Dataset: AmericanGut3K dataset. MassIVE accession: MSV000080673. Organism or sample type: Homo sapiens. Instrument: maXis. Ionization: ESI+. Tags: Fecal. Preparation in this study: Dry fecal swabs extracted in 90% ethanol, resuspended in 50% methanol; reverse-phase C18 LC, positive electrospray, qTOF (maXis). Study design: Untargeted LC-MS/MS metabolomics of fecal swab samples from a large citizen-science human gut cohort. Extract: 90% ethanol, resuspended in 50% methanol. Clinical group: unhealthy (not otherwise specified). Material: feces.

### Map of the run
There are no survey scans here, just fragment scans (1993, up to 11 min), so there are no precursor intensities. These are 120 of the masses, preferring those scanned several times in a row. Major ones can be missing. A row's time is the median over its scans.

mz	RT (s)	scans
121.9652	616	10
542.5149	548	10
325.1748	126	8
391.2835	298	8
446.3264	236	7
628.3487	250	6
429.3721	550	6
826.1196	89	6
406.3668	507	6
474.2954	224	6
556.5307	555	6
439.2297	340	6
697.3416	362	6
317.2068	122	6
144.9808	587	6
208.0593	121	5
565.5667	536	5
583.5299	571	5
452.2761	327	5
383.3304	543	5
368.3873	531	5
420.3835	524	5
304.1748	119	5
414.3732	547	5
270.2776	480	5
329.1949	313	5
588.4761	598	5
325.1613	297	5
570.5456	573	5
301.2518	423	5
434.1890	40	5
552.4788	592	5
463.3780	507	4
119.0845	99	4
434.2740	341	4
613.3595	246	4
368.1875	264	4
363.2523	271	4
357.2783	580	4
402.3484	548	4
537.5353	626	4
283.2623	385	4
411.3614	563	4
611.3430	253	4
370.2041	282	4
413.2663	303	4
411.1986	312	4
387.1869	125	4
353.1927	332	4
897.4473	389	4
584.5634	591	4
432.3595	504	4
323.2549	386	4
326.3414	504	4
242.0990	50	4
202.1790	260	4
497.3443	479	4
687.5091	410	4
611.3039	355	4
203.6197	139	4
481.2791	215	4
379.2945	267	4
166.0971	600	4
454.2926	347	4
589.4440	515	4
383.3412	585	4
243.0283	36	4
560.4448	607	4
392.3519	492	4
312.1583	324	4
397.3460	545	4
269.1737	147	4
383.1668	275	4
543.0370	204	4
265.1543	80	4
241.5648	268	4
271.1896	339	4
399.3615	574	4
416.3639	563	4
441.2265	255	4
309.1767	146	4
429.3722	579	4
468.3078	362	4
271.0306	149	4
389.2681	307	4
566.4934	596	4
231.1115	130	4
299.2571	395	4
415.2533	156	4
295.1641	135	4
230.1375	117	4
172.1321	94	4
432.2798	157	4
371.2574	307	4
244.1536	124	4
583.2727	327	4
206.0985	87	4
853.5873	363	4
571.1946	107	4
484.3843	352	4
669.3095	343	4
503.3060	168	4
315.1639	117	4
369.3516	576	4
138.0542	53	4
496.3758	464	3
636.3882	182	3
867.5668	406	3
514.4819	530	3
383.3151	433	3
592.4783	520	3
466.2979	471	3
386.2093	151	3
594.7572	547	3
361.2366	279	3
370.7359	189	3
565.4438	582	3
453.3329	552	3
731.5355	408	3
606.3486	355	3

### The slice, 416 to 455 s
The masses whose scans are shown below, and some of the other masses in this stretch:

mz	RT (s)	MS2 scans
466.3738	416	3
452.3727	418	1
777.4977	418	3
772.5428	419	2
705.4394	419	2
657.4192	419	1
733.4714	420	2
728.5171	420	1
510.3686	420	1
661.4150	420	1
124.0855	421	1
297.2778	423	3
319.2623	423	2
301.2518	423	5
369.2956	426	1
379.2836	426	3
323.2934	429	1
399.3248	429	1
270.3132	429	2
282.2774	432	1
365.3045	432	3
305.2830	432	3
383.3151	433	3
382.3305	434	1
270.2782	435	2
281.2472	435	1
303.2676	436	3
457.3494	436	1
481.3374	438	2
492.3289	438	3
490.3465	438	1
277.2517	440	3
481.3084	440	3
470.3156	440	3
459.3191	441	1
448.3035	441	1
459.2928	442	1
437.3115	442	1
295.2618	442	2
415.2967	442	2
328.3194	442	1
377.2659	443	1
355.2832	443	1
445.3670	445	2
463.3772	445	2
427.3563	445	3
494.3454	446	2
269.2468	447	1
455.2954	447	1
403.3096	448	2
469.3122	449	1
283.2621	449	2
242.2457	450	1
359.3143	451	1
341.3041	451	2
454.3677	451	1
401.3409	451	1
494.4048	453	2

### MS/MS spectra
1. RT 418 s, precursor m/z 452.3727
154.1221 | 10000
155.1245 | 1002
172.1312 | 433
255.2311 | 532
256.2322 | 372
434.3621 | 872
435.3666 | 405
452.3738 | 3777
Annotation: The ion is C27H50NO4+. (p = 1.00).
Fragment ions: 154.1221 C9H16NO+; 172.1312 C9H18NO2+; 255.2311 C16H31O2+; 434.3621 C27H48NO3+ (H2O lost); 452.3738 precursor

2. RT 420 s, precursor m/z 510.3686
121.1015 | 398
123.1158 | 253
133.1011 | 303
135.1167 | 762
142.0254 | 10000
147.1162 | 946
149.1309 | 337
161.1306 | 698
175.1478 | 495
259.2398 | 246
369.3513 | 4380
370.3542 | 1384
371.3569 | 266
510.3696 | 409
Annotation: Level 3: C29H52NO4P | [M+H]+ | CC(C)CCCC(C)C1CCC2C3CC=C4CC(OP(=O)(O)OCCN)CCC4(C)C3CCC12C or isomer.
Fragment ions: 121.1015 C9H13+; 123.1158 C9H15+; 133.1011 C10H13+; 135.1167 C10H15+; 142.0254 C2H9NO4P+; 147.1162 C11H15+; 149.1309 C11H17+; 161.1306 C12H17+; 175.1478 C13H19+; 259.2398 C19H31+; 369.3513 C27H45+; 510.3696 precursor

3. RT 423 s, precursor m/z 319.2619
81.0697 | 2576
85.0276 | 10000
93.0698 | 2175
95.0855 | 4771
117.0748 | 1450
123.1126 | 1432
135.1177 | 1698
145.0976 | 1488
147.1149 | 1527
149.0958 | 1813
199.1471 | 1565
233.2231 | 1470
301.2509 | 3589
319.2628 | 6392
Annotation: The ion is C21H35O2+. (p = 0.95).
Fragment ions: 81.0697 C6H9+; 85.0276 C4H5O2+; 93.0698 C7H9+; 95.0855 C7H11+; 147.1149 C11H15+; 149.0958 C10H13O+; 301.2509 C21H33O+ (H2O lost); 319.2628 precursor

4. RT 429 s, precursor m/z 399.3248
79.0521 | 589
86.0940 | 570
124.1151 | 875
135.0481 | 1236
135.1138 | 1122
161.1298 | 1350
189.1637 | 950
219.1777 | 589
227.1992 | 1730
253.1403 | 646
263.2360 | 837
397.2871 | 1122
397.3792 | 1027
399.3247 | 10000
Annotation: Tentative composition C27H43O2+.

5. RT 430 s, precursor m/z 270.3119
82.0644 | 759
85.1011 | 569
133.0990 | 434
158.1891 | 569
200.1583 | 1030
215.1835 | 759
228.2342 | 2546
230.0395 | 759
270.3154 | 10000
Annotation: Not annotated.

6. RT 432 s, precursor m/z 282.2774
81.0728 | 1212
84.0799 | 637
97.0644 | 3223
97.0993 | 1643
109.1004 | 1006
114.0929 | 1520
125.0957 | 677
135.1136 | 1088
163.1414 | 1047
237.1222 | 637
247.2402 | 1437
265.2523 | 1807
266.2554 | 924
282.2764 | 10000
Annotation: The ion is C18H36NO+.

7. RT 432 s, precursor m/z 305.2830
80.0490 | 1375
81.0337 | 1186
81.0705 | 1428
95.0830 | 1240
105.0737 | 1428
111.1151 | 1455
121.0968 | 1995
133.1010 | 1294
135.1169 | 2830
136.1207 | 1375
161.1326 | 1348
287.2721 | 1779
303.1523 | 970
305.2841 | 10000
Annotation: A weak lead: FOH 21:4, C21H36O, [M+H]+.

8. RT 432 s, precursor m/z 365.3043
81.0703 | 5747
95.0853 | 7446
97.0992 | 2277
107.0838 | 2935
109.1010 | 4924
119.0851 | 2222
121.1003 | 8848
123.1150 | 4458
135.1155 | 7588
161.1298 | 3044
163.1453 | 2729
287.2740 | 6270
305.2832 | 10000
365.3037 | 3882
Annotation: The ion is C23H41O3+. (p = 1.00).
Fragment ions: 81.0703 C6H9+; 95.0853 C7H11+; 107.0838 C8H11+; 109.1010 C8H13+; 119.0851 C9H11+; 121.1003 C9H13+; 123.1150 C9H15+; 135.1155 C10H15+; 305.2832 C21H37O+ (C2H4O2 lost); 365.3037 precursor

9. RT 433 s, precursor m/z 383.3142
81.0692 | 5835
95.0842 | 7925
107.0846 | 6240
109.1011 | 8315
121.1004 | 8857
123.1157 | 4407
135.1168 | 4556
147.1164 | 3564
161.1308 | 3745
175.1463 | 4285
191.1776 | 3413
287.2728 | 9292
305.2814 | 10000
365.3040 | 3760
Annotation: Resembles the [M+H]+ spectrum of Avocadene 2-acetate (C=CCCCCCCCCCCCC(O)CC(CO)OC(C)=O, m/z 329.2686); the precursor differs by +C4H6. Likely C23H42O4, observed as [M+H]+. The link is tentative.
Fragment ions: 81.0692 C6H9+; 95.0842 C7H11+; 107.0846 C8H11+; 109.1011 C8H13+; 121.1004 C9H13+; 123.1157 C9H15+; 135.1168 C10H15+; 147.1164 C11H15+; 161.1308 C12H17+; 175.1463 C13H19+; 191.1776 C14H23+; 287.2728 C21H35+; 305.2814 C21H37O+ (C2H6O3 lost)

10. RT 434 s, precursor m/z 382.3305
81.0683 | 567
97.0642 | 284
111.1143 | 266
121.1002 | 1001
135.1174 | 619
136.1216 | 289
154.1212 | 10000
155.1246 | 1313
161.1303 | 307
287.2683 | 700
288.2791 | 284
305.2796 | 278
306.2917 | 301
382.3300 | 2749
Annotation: The ion is C23H44NO3+. (p = 1.00).
Fragment ions: 81.0683 C6H9+; 121.1002 C9H13+; 154.1212 C9H16NO+; 382.3300 precursor

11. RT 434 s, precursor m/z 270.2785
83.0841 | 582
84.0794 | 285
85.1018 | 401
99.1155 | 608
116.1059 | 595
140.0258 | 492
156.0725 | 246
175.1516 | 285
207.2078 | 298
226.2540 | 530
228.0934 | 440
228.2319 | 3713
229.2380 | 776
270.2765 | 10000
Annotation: C17H36NO+; most likely C17H35NO as [M+H]+. No structure assigned. (p = 0.92).
Candidates for C17H35NO [M+H]+, with the chance of each: N-propyltetradecanamide, CCCCCCCCCCCCCC(=O)NCCC: 16%; N-(propan-2-yl)tetradecanamide, CCCCCCCCCCCCCC(=O)NC(C)C: 3%; other: 81%
Fragment ions: 83.0841 C6H11+; 84.0794 C5H10N+; 85.1018 C6H13+; 99.1155 C7H15+; 116.1059 C6H14NO+; 228.2319 C14H30NO+ (C3H6 lost); 270.2765 precursor

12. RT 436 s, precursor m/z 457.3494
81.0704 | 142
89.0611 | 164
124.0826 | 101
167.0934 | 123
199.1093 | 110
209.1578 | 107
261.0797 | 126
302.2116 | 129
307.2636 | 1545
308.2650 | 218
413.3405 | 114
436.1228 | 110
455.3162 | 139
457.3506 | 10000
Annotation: Tentative composition C24H50NaO6+. This ion alone may not settle the call.

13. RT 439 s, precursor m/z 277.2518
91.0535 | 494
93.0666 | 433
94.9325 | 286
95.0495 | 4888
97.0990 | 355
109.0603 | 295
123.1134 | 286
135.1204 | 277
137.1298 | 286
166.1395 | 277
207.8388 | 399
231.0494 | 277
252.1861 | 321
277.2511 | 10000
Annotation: C19H33O+; most likely C19H32O as [M+H]+. No structure assigned. (p = 0.72).
Candidates, with the chance of each: tridecoxybenzene, CCCCCCCCCCCCCOc1ccccc1 as [M+H]+ (in silico): 4%; C=CCCCCCCCC(O)C1CC(O)C(CCCCC)O1 as [M+H-2H2O]+: 4%; 1-decoxy-4-propan-2-ylbenzene, CCCCCCCCCCOc1ccc(C(C)C)cc1 as [M+H]+: 3%; other: 89%
Fragment ions: 91.0535 C7H7+; 95.0495 C6H7O+; 277.2511 precursor

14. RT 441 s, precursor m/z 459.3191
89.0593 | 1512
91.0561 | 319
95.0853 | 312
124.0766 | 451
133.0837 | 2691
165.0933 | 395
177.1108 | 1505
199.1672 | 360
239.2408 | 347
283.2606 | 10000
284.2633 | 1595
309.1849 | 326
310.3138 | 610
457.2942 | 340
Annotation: Tentative composition C27H43N2O4+. A better scan would help confirm this. (p = 0.65).
Fragment ions: 283.2606 C18H35O2+

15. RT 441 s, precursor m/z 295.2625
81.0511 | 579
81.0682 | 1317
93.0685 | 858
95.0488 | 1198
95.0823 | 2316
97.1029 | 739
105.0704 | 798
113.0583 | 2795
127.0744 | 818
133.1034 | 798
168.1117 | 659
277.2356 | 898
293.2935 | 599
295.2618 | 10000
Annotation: The ion is C19H35O2+.

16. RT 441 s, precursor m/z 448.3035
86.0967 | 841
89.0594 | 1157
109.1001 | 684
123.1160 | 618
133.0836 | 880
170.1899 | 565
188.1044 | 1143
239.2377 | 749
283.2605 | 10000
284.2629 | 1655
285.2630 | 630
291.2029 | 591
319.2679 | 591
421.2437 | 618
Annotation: Tentative composition C26H42NO5+. A better scan would help confirm this. (p = 0.80).
Fragment ions: 86.0967 C5H12N+; 109.1001 C8H13+; 123.1160 C9H15+; 170.1899 C11H24N+; 283.2605 C18H35O2+

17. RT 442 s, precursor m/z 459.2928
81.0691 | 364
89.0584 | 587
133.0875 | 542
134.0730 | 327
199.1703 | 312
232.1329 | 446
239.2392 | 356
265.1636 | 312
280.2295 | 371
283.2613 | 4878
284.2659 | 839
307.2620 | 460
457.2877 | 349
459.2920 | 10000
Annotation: Tentative composition C24H43O8+. A better scan would help confirm this. (p = 0.81).
Fragment ions: 81.0691 C6H9+; 89.0584 C4H9O2+; 265.1636 C12H25O6+; 283.2613 C18H35O2+; 307.2620 C20H35O2+; 459.2920 precursor

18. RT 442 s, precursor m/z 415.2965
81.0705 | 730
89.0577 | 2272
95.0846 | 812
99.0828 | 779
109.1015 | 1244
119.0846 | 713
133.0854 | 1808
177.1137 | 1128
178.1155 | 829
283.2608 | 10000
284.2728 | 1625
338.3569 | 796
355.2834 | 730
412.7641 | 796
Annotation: Small ions: 119.0846 C9H11+, 109.1015 C8H13+, 95.0846 C7H11+, 81.0705 C6H9+.

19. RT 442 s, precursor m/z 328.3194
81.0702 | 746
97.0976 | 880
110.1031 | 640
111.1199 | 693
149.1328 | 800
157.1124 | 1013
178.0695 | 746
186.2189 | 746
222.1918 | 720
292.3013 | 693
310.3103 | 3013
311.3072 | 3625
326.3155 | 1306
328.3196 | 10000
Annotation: C20H42NO2+; most likely C20H41NO2 as [M+H]+. No structure assigned.

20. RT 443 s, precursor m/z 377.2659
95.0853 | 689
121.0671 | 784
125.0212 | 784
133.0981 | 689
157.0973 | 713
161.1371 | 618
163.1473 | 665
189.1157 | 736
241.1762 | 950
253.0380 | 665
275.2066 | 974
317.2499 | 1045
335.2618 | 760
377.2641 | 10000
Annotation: Tentative composition C23H37O4+. A better scan would help confirm this.

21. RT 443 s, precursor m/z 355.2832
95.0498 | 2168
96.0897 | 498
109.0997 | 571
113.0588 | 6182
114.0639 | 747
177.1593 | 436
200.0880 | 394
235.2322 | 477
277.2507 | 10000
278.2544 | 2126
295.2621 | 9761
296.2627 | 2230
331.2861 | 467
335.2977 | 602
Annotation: C21H39O4+; most likely C21H38O4 as [M+H]+. No structure assigned. A better scan would help confirm this. (p = 0.73).
Candidates for C21H38O4 [M+H]+, with the chance of each: Methyl acetyl ricinoleate, CCCCCCC(CC=CCCCCCCCC(=O)OC)OC(C)=O: 5%; 15-(2-methyl-1,3-dioxolan-2-yl)pentadec-9-en-5-yl acetate, CCCCC(CCCC=CCCCCCC1(C)OCCO1)OC(C)=O: 5%; [(2R,3R,4R)-2-methyl-5-oxo-4-tetradecyloxolan-3-yl] acetate, CCCCCCCCCCCCCCC1C(=O)OC(C)C1OC(C)=O: 5%; other: 85%
Fragment ions: 109.0997 C8H13+; 113.0588 C6H9O2+; 277.2507 C19H33O+ (C2H6O3 lost); 295.2621 C19H35O2+ (C2H4O2 lost)

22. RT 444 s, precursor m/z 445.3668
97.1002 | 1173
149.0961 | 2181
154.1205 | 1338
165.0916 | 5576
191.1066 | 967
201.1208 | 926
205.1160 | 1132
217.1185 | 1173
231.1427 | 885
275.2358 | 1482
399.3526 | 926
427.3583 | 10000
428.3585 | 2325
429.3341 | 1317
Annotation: The ion is C29H49O3+. A better scan would help confirm this.

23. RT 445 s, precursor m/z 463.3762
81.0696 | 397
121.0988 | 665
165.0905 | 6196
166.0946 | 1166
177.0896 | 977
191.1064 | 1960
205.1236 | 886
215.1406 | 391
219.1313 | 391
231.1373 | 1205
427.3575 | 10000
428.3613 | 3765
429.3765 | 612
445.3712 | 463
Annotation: [M+H]+ of C29H50O4; a weak lead is Cc1c(C)c2c(c(C)c1O)CCC(C)(CCCC(C)CCCC(C)(O)CCCC(C)(C)O)O2 or something close to it. (p = 0.51). Likely class: Prenol lipids.
Candidates for C29H50O4 [M+H]+, with the chance of each: Cc1c(C)c2c(c(C)c1O)CCC(C)(CCCC(C)CCCC(C)(O)CCCC(C)(C)O)O2: 37%; CC1=C(C)C(=O)C(CCC(C)(O)CCCC(C)CCCC(C)CCCC(C)(C)O)=C(C)C1=O: 10%; Cc1c(C)c2c(c(C)c1O)CCC(C)(CCCC(C)CC(O)CC(C)CCCC(C)(C)O)O2: 9%; Cc1c(C)c2c(c(C)c1O)CC(O)C(C)(CCCC(C)CCCC(C)CCCC(C)CO)O2 (in silico): 4%; other: 40%
Fragment ions: 165.0905 C10H13O2+; 177.0896 C11H13O2+; 191.1064 C12H15O2+; 231.1373 C15H19O2+; 427.3575 C29H47O2+ (2 H2O lost)

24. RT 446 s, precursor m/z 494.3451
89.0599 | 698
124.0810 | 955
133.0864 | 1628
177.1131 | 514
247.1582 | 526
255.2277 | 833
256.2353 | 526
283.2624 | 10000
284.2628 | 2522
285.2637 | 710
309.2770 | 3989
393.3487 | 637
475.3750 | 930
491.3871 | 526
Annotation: Tentative composition C28H48NO6+. A better scan would help confirm this. (p = 0.80).
Fragment ions: 283.2624 C18H35O2+; 309.2770 C20H37O2+

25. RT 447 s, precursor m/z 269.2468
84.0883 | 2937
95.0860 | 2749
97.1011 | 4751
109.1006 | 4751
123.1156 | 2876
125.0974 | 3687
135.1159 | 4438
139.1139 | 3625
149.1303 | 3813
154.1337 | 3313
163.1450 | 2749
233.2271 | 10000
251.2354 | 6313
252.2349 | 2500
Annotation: The ion is C17H33O2+.

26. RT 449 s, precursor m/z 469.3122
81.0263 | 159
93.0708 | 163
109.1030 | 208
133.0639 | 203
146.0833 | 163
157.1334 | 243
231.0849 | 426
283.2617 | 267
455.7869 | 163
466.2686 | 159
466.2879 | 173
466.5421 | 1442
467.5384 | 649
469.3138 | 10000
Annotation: Tentative composition C26H45O7+. A better scan would help confirm this.

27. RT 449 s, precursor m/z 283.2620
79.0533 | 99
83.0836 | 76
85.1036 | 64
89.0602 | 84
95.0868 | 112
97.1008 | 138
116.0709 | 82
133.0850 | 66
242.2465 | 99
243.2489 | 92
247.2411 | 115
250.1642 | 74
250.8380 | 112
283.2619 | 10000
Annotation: C18H35O2+; most likely C18H34O2 as [M+H]+. No structure assigned.

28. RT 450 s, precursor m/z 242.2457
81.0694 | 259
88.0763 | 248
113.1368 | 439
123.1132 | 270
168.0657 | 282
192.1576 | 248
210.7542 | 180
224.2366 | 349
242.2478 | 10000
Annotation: Tentative composition C15H32NO+. A better scan would help confirm this.

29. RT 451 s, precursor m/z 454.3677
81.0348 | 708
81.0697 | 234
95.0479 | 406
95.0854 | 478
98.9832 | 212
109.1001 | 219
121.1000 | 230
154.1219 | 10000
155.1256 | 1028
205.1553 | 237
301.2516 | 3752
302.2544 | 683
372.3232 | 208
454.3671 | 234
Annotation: Tentative composition C30H48NO2+. (p = 0.58).
Fragment ions: 95.0479 C6H7O+; 95.0854 C7H11+; 154.1219 C9H16NO+; 301.2516 C21H33O+; 454.3671 precursor

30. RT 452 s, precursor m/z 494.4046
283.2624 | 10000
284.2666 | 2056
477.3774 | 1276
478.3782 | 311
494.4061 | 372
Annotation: The ion is C26H56NO7+. Much of the strong signal is not assigned to this ion.

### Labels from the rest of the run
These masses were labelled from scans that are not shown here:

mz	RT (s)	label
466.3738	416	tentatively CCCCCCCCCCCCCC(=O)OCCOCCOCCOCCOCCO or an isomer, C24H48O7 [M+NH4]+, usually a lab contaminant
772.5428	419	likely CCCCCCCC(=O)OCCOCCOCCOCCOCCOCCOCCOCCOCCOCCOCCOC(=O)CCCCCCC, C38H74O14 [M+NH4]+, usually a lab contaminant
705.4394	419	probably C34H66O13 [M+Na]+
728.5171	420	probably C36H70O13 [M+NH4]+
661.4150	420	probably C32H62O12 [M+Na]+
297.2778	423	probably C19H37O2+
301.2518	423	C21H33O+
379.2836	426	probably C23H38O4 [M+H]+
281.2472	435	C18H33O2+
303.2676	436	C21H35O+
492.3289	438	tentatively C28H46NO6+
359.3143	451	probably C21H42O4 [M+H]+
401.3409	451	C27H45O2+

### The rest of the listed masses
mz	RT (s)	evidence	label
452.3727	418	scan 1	C27H50NO4+
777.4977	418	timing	probably [M+Na]+ of the molecule that gives 772.5428 (C38H74O14), usually a lab contaminant
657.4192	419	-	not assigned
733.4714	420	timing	probably [M+Na]+ of the molecule that gives 728.5171 (C36H70O13)
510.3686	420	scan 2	tentatively CC(C)CCCC(C)C1CCC2C3CC=C4CC(OP(=O)(O)OCCN)CCC4(C)C3CCC12C or an isomer, C29H52NO4P [M+H]+
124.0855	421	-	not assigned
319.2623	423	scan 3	C21H35O2+
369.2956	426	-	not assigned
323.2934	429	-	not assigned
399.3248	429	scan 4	tentatively C27H43O2+
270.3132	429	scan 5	not assigned
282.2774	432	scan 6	probably C18H36NO+
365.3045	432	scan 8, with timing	probably [M+H-H2O]+ of the molecule that gives 383.3151 (C23H42O4)
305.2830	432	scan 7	tentatively FOH 21:4, C21H36O [M+H]+
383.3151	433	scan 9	probably C23H42O4 [M+H]+
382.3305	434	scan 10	C23H44NO3+
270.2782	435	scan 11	probably C17H35NO [M+H]+
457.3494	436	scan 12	tentatively C24H50NaO6+
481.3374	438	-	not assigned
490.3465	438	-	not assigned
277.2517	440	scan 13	probably C19H32O [M+H]+
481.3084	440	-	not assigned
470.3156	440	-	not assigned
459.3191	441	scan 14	tentatively C27H43N2O4+
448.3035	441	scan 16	tentatively C26H42NO5+
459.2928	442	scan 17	tentatively C24H43O8+
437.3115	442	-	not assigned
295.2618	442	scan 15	probably C19H35O2+
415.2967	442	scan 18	not assigned
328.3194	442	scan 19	probably C20H41NO2 [M+H]+
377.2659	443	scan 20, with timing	tentatively C23H37O4+, though it may just be [M+Na]+ of the molecule that gives 355.2832 (C21H38O4)
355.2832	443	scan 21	probably C21H38O4 [M+H]+
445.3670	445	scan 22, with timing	probably [M+H-H2O]+ of the molecule that gives 463.3772 (C29H50O4)
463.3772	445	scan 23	tentatively Cc1c(C)c2c(c(C)c1O)CCC(C)(CCCC(C)CCCC(C)(O)CCCC(C)(C)O)O2 or an isomer, C29H50O4 [M+H]+
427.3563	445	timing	probably [M+H-2H2O]+ of the molecule that gives 463.3772 (C29H50O4)
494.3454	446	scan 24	tentatively C28H48NO6+
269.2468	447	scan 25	probably C17H33O2+
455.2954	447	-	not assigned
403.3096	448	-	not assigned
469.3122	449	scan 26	tentatively C26H45O7+
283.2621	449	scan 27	probably C18H34O2 [M+H]+
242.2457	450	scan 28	tentatively C15H32NO+
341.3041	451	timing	probably [M+H-H2O]+ of the molecule that gives 359.3143 (C21H42O4)
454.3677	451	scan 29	tentatively C30H48NO2+
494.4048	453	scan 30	probably C26H56NO7+ (the spectrum may be mixed)

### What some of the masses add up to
- At 419 s, 2 masses probably come from one molecule, likely CCCCCCCC(=O)OCCOCCOCCOCCOCCOCCOCCOCCOCCOCCOCCOC(=O)CCCCCCC (C38H74O14), usually a lab contaminant: 772.5428 [M+NH4]+ and 777.4977 [M+Na]+.
- At 420 s, 2 masses probably come from one molecule, C36H70O13: 728.5171 [M+NH4]+ and 733.4714 [M+Na]+.
- At 433 s, 2 masses probably come from one molecule, C23H42O4: 383.3151 [M+H]+ and 365.3045 [M+H-H2O]+.
- At 445 s, 3 masses probably come from one molecule, tentatively Cc1c(C)c2c(c(C)c1O)CCC(C)(CCCC(C)CCCC(C)(O)CCCC(C)(C)O)O2 or an isomer (C29H50O4): 463.3772 [M+H]+, 445.3670 [M+H-H2O]+ and 427.3563 [M+H-2H2O]+.
- At 451 s, 2 masses probably come from one molecule, C21H42O4: 359.3143 [M+H]+ and 341.3041 [M+H-H2O]+.